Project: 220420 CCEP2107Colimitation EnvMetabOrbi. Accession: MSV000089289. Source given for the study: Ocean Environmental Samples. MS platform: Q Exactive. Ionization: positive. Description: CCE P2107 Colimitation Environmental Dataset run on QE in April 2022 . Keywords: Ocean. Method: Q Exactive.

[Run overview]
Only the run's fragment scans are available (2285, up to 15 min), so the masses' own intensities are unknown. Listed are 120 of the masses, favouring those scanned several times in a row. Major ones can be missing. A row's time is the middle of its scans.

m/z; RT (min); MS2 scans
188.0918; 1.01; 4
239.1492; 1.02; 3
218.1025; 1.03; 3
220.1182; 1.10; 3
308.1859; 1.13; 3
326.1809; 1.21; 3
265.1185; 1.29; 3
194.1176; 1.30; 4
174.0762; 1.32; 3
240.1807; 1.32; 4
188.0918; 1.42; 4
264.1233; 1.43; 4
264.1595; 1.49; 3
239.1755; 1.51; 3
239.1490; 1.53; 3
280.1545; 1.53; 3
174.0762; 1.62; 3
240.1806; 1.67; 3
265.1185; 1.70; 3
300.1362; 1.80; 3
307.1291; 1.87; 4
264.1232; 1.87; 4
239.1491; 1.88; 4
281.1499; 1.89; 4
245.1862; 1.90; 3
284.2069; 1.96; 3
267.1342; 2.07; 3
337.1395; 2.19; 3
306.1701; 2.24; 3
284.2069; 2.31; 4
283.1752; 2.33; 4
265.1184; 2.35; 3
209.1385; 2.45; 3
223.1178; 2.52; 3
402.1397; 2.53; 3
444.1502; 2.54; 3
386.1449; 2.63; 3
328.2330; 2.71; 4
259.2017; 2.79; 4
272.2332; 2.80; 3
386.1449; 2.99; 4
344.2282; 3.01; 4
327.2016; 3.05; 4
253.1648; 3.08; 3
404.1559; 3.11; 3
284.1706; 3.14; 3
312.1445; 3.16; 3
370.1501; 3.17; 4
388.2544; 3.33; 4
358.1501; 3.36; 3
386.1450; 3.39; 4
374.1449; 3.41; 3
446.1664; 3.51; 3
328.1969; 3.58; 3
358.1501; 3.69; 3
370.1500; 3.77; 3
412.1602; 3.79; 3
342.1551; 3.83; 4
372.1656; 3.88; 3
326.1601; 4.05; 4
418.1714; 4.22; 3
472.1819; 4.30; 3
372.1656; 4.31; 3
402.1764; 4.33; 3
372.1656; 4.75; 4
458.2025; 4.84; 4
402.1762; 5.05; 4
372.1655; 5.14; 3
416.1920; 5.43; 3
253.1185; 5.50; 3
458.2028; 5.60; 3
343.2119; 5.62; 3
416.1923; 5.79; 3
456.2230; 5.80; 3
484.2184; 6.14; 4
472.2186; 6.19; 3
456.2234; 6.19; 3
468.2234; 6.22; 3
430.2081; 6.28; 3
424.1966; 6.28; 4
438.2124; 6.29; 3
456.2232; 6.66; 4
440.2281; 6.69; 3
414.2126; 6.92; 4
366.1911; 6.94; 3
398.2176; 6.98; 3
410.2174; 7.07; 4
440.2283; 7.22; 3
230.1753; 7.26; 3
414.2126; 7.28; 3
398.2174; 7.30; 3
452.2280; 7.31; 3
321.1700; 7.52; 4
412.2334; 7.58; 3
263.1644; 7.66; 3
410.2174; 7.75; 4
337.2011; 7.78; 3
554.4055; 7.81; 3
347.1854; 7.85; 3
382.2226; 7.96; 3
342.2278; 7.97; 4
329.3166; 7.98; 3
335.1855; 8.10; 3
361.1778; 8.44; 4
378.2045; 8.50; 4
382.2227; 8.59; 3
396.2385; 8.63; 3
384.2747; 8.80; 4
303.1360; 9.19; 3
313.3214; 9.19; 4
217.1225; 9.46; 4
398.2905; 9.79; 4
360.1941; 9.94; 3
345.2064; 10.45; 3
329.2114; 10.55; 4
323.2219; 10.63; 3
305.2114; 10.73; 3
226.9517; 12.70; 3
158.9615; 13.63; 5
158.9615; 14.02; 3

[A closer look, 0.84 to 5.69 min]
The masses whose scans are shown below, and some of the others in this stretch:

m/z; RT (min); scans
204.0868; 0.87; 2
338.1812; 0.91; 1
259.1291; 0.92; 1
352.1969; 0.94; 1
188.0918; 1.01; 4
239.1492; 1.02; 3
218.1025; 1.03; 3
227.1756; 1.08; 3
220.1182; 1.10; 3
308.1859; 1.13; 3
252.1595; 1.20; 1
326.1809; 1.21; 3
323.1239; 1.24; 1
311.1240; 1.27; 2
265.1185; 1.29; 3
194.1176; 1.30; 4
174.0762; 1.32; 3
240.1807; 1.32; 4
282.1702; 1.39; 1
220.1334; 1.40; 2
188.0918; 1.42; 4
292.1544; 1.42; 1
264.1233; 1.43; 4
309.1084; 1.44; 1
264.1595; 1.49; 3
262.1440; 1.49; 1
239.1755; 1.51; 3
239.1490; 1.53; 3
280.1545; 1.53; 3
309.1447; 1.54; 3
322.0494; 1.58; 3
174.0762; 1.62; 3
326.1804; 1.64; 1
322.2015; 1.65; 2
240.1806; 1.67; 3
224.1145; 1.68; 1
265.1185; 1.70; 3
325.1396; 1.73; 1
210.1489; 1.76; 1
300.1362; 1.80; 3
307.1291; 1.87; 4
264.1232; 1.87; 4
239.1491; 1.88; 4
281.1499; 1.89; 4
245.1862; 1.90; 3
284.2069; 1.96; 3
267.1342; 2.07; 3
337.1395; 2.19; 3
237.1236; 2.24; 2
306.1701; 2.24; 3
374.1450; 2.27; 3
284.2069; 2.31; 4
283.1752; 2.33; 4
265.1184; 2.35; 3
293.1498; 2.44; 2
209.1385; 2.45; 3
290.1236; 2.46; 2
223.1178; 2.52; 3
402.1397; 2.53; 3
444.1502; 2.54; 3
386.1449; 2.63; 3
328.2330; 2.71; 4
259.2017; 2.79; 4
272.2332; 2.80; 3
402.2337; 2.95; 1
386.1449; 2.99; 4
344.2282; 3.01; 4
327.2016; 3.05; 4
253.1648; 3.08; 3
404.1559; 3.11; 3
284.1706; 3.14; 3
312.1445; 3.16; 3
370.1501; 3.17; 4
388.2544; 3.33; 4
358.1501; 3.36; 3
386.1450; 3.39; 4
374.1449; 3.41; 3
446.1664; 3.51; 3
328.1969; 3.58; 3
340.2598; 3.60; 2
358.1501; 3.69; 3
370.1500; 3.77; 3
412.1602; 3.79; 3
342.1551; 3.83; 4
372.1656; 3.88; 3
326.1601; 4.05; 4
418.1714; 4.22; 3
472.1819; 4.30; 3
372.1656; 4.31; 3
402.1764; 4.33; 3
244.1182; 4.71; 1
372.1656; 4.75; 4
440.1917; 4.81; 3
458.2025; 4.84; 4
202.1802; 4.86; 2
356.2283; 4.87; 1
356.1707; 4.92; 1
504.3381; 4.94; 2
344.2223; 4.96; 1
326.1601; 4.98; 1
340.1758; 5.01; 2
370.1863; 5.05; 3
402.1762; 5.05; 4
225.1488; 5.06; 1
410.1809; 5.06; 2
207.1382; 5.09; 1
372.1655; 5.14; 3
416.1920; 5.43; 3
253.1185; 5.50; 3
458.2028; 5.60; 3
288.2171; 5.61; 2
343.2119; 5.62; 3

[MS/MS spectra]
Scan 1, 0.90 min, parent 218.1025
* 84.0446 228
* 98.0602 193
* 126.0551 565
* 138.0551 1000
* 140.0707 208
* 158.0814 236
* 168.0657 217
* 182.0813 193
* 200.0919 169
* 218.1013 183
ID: Fragment formulas: 168.0657 C8H10NO3+, 158.0814 C7H12NO3+, 140.0707 C7H10NO2+, 138.0551 C7H8NO2+, 126.0551 C6H8NO2+, 84.0446 C4H6NO+. The ion is C9H16NO5+.

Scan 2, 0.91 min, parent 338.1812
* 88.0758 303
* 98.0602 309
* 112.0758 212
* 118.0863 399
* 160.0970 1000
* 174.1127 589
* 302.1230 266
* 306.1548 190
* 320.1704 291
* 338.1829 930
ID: Peaks explained: 320.1704 C14H26NO7+, 174.1127 C8H16NO3+, 160.0970 C7H14NO3+, 118.0863 C5H12NO2+, 98.0602 C5H8NO+, 88.0758 C4H10NO+. The ion is C14H28NO8+.

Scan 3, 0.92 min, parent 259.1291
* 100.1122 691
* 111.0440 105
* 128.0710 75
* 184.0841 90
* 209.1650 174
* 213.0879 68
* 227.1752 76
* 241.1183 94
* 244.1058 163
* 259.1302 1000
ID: Assigned product ions: 241.1183 C11H17N2O4+, 213.0879 C9H13N2O4+, 128.0710 C6H10NO2+, 111.0440 C6H7O2+, 100.1122 C6H14N+. Likely formula C11H18N2O5 ([M+H]+, ion C11H19N2O5+).

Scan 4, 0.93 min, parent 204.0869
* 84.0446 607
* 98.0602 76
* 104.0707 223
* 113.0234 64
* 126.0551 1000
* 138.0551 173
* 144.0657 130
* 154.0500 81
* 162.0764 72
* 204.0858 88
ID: The ion is C8H14NO5+. May be an in-source fragment.

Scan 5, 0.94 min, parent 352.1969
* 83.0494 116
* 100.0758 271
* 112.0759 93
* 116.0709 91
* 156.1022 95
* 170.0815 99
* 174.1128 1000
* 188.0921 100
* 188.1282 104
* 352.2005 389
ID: The ion is C15H30NO8+. Class: Organooxygen compounds.

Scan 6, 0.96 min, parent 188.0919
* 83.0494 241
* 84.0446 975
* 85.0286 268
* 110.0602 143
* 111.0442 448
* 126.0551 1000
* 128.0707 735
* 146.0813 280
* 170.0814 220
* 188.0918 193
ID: Assigned ions: 128.0707 C6H10NO2+, 126.0551 C6H8NO2+, 84.0446 C4H6NO+. The ion is C8H14NO4+. Class: Organooxygen compounds. May be an in-source fragment.

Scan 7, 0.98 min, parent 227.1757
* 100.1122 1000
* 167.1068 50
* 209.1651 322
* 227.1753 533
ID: Assigned ions: 209.1651 C12H21N2O+, 167.1068 C10H15O2+, 100.1122 C6H14N+. The ion is C12H23N2O2+.

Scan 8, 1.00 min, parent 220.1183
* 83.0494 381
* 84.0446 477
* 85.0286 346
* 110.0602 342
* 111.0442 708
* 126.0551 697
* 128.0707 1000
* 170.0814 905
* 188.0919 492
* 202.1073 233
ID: Likely formula C9H17NO5 ([M+H]+, ion C9H18NO5+). Class: Organooxygen compounds.

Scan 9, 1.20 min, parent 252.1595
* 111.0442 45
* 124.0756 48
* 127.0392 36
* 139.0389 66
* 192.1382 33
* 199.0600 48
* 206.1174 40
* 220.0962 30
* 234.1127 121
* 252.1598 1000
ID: Best ion formula, uncertain: C14H22NO3+. A better scan would help confirm this.

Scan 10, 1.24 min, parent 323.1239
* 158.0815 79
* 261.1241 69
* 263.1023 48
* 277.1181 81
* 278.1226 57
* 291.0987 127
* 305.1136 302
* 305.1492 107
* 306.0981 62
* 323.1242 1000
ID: Best ion formula, uncertain: C15H19N2O6+.

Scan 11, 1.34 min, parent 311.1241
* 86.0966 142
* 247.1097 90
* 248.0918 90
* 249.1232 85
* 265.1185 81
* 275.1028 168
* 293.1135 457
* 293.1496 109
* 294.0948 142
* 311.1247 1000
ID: Assigned ions: 293.1135 C14H17N2O5+, 275.1028 C14H15N2O4+, 86.0966 C5H12N+. Likely formula C14H18N2O6 ([M+H]+, ion C14H19N2O6+).

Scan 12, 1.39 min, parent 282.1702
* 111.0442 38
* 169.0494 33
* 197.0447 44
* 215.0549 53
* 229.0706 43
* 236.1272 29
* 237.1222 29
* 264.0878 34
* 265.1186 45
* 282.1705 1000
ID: Best ion formula, uncertain: C15H24NO4+.

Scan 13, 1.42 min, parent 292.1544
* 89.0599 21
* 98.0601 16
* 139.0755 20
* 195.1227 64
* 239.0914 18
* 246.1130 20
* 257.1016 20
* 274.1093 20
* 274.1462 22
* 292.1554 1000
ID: The ion is C16H22NO4+. A better scan would help confirm this.

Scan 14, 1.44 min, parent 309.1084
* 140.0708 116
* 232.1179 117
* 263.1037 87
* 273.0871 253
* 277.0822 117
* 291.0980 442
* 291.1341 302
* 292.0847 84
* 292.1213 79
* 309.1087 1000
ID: Fragments: 291.0980 C14H15N2O5+, 277.0822 C13H13N2O5+, 273.0871 C14H13N2O4+, 263.1037 C13H15N2O4+, 140.0708 C7H10NO2+. Likely formula C14H16N2O6 ([M+H]+, ion C14H17N2O6+).

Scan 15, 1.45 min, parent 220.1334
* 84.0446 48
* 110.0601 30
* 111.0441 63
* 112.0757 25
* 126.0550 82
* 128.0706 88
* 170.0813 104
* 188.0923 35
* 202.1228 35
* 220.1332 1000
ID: Likely formula C13H17NO2 ([M+H]+, ion C13H18NO2+).

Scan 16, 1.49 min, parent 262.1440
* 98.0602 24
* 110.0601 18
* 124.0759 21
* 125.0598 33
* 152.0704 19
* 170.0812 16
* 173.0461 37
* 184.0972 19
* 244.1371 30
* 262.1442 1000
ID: Best ion formula, uncertain: C15H20NO3+.

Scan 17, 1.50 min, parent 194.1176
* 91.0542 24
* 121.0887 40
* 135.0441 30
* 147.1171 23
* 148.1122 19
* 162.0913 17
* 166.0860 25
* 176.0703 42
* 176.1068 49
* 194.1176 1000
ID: Fragment formulas: 176.1068 C11H14NO+, 166.0860 C9H12NO2+, 135.0441 C8H7O2+, 91.0542 C7H7+. Likely formula C11H15NO2 ([M+H]+, ion C11H16NO2+).

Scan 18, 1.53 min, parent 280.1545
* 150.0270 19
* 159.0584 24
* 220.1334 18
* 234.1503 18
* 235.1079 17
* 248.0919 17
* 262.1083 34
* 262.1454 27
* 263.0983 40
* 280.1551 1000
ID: The ion is C15H22NO4+.

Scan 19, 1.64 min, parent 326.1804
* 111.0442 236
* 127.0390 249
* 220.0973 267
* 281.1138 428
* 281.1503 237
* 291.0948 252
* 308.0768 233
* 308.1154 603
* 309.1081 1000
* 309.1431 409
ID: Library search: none. No formula scored well. By mass alone: 127.0390 C6H7O3+, 111.0442 C6H7O2+.

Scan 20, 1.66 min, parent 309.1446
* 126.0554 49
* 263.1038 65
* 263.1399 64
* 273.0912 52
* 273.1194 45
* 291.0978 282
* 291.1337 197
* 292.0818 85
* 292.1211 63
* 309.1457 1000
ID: The ion is C15H21N2O5+.

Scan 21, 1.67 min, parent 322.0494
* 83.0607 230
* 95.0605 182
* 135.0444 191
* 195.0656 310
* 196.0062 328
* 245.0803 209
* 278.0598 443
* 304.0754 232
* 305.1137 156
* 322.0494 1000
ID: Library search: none. Ranked ion formulas (unconfirmed): C13H12N3O5S+ 0.66. Top candidate: [M+H]+ of C13H11N3O5S. Neutral losses: CO2 to 278.0598. By mass alone: 95.0605 C5H7N2+, 83.0607 C4H7N2+.

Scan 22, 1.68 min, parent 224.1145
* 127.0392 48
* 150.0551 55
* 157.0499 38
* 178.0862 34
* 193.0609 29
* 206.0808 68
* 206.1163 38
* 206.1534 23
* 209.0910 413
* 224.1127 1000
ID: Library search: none. No formula scored well.

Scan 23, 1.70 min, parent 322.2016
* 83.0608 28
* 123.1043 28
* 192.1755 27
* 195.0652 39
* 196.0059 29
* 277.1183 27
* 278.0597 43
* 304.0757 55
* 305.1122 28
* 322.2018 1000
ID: Best ion formula, uncertain: C18H28NO4+. A better scan would help confirm this.

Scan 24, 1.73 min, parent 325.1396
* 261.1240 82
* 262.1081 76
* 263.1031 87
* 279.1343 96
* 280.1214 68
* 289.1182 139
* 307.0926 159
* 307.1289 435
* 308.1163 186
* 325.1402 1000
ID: Likely formula C15H20N2O6 ([M+H]+, ion C15H21N2O6+).

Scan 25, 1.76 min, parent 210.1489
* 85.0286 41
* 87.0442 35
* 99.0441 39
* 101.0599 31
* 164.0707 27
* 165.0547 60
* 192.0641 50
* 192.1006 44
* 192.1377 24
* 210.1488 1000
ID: The ion is C12H20NO2+.

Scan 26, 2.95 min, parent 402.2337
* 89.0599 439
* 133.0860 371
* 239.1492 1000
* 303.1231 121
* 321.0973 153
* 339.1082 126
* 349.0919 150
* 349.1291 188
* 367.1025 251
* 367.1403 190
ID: Best ion formula, uncertain: C16H36NO10+. The call may need more than this one scan.

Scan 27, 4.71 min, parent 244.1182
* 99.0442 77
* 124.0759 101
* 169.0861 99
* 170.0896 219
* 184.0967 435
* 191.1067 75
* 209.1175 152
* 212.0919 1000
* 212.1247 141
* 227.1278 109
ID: Likely formula C11H17NO5 ([M+H]+, ion C11H18NO5+).

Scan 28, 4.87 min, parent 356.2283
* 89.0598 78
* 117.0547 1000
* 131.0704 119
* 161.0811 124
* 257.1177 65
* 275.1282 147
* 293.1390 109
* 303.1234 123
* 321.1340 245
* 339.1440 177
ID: Likely formula C15H30O8 ([M+NH4]+, ion C15H34NO8+).
Structure candidates for C15H30O8 [M+NH4]+, most likely first: 0.18 CCOCCOCCOCCOCCOCCOCC(=O)OC | 0.82 other

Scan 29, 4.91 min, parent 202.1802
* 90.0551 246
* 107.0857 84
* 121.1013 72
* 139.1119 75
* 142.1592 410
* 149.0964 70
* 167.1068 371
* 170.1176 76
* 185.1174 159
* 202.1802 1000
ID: Likely formula C11H23NO2 ([M+H]+, ion C11H24NO2+). Class: Carboxylic acids and derivatives.
Structure candidates for C11H23NO2 [M+H]+, most likely first: 0.10 CCCCCC(CC)NC(C)C(=O)O | 0.90 other

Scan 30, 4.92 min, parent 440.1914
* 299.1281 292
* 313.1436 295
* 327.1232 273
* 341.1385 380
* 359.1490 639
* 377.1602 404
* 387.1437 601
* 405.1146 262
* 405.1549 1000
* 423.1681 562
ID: Assigned product ions: 405.1549 C21H25O8+, 387.1437 C21H23O7+, 377.1602 C20H25O7+, 359.1490 C20H23O6+. Likely formula C21H26O9 ([M+NH4]+, ion C21H30NO9+).

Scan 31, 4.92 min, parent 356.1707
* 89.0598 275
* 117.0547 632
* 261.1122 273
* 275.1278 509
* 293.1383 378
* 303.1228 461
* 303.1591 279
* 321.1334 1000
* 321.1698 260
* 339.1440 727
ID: The ion is C17H26NO7+.

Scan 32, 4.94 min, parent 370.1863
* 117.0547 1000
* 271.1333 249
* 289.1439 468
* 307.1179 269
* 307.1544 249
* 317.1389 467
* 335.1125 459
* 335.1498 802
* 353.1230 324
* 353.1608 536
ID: Likely formula C18H24O7 ([M+NH4]+, ion C18H28NO7+).

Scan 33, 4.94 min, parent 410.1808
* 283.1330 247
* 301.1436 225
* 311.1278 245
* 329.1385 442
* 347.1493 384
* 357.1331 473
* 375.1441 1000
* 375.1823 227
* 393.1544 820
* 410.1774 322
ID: The ion is C20H28NO8+.

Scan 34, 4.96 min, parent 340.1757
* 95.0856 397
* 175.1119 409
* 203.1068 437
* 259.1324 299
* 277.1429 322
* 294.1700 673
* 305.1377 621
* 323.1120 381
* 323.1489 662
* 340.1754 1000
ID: The ion is C17H26NO6+.

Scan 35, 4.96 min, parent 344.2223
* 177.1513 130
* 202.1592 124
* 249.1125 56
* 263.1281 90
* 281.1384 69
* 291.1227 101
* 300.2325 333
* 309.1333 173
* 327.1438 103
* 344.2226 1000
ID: Fragment formulas: 300.2325 C20H30NO+, 202.1592 C14H20N+. The ion is C21H30NO3+.

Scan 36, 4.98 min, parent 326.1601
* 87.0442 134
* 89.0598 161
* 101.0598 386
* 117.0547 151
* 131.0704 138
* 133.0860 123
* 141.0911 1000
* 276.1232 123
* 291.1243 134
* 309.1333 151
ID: The ion is C16H24NO6+.

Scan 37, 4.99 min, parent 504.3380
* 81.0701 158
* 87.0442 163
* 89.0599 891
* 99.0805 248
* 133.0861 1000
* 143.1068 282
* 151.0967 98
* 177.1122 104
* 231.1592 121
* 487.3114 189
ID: Fragments: 487.3114 C22H47O11+, 143.1068 C8H15O2+, 99.0805 C6H11O+, 89.0599 C4H9O2+. Likely formula C22H46O11 ([M+NH4]+, ion C22H50NO11+). Class: Organooxygen compounds.

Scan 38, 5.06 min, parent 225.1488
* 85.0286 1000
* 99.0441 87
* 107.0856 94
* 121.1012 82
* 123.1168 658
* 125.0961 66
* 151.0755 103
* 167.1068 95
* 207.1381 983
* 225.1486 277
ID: Likely formula C13H20O3 ([M+H]+, ion C13H21O3+).

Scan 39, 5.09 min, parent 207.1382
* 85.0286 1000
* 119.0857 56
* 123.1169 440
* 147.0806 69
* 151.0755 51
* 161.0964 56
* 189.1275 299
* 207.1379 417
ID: Comes out with scan 38, and the two masses fit one molecule, C13H20O3, as [M+H]+ there and [M+H-H2O]+ here. So this ion is probably C13H19O2+.

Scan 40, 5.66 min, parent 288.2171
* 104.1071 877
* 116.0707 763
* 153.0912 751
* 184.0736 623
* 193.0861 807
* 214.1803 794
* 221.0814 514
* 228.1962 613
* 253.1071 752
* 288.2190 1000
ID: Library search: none. No formula scored well. Neutral losses: C2H4O2 to 228.1962. By mass alone: 116.0707 C5H10NO2+, 104.1071 C5H14NO+.

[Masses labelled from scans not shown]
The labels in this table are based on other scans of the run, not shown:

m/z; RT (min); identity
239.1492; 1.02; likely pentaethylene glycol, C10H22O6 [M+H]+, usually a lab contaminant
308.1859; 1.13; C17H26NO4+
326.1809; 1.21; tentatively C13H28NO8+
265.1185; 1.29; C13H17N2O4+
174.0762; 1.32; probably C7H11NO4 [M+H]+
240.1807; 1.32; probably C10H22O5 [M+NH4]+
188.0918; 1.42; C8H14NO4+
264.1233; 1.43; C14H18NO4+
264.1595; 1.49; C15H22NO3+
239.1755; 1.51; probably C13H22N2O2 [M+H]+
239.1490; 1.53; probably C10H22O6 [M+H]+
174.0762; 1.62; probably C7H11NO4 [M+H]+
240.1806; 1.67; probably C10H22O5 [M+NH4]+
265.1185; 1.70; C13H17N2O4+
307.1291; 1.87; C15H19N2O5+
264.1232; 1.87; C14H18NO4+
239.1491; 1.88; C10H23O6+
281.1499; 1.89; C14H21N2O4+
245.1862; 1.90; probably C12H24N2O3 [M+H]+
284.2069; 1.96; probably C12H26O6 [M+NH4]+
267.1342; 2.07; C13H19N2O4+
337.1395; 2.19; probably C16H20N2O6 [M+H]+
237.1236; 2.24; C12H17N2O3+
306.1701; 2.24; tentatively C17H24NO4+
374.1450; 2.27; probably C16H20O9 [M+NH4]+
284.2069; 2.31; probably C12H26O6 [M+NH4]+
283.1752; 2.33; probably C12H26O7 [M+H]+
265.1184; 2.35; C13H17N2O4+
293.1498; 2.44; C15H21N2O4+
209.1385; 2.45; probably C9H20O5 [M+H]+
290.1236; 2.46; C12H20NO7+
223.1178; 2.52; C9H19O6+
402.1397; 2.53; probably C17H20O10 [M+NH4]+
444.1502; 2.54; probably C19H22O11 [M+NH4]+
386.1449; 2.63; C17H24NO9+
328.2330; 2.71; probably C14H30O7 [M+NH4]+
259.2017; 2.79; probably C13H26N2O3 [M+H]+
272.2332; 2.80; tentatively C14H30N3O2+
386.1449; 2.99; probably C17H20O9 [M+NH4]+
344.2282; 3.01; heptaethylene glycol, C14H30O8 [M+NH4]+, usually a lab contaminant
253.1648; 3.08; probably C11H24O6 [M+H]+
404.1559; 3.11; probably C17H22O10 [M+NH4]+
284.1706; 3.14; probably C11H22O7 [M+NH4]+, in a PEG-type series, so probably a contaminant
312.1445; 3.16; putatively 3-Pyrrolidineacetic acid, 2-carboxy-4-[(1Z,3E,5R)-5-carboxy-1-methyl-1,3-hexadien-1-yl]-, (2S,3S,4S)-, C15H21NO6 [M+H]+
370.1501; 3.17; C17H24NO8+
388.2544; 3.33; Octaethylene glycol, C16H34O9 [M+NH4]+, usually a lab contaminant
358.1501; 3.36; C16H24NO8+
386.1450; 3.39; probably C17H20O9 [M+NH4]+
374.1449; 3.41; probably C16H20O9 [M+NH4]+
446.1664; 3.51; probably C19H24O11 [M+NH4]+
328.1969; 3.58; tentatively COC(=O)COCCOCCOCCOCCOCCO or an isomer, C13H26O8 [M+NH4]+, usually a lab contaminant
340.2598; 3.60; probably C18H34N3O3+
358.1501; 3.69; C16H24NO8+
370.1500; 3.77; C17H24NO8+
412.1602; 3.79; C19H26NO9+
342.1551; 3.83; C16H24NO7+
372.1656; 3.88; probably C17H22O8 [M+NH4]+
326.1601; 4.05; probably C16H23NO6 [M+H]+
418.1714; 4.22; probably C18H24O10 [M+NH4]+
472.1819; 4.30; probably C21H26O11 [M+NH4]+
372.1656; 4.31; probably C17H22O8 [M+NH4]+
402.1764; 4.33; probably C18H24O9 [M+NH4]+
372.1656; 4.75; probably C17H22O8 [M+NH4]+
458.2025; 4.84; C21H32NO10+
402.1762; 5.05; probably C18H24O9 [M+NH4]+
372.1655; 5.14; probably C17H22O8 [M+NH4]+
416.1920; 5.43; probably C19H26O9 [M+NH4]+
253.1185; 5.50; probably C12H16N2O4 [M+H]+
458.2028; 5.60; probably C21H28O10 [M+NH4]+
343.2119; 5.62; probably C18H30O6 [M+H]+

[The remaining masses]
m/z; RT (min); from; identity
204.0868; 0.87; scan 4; C8H14NO5+
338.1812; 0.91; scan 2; C14H28NO8+
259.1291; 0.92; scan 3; probably C11H18N2O5 [M+H]+
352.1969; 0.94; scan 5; C15H30NO8+
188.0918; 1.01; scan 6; C8H14NO4+
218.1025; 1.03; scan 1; C9H16NO5+
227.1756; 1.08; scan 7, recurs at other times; C12H23N2O2+ (perhaps background, or a peak's tail)
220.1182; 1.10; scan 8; probably C9H17NO5 [M+H]+
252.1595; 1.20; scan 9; tentatively C14H22NO3+
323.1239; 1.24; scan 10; tentatively C15H19N2O6+
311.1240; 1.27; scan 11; probably C14H18N2O6 [M+H]+
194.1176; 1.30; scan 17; probably C11H15NO2 [M+H]+
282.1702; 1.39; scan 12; tentatively C15H24NO4+
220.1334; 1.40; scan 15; probably C13H17NO2 [M+H]+
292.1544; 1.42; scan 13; probably C16H22NO4+
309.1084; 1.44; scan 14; probably C14H16N2O6 [M+H]+
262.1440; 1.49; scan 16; tentatively C15H20NO3+
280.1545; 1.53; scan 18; C15H22NO4+
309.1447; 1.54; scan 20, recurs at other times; probably C15H21N2O5+ (perhaps background, or a peak's tail)
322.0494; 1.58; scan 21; unassigned
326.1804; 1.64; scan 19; unassigned
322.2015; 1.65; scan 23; tentatively C18H28NO4+
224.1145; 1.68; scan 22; unassigned
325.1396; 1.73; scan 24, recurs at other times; probably C15H20N2O6 [M+H]+ (perhaps background, or a peak's tail)
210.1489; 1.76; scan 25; probably C12H20NO2+
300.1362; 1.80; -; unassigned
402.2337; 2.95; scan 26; tentatively C16H36NO10+
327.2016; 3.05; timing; probably [M+H]+ of the molecule that gives 344.2282 (heptaethylene glycol), usually a lab contaminant
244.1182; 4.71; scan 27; probably C11H17NO5 [M+H]+
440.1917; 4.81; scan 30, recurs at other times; probably C21H26O9 [M+NH4]+ (perhaps background, or a peak's tail)
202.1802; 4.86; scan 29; probably C11H23NO2 [M+H]+
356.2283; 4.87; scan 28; probably C15H30O8 [M+NH4]+
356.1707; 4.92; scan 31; C17H26NO7+
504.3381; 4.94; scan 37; probably C22H46O11 [M+NH4]+, in a PEG-type series, so probably a contaminant
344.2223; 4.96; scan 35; C21H30NO3+
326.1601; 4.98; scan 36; C16H24NO6+
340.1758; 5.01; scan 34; C17H26NO6+
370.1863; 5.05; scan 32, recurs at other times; probably C18H24O7 [M+NH4]+ (perhaps background, or a peak's tail)
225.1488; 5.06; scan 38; probably C13H20O3 [M+H]+
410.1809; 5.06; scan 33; C20H28NO8+
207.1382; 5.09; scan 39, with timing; probably [M+H-H2O]+ of the molecule that gives 225.1488 (C13H20O3)
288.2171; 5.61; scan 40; unassigned

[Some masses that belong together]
- At 3.01 min, 2 masses probably come from one molecule, heptaethylene glycol (C14H30O8), usually a lab contaminant: 344.2282 [M+NH4]+ and 327.2016 [M+H]+.
- At 5.06 min, 2 masses probably come from one molecule, C13H20O3: 225.1488 [M+H]+ and 207.1382 [M+H-H2O]+.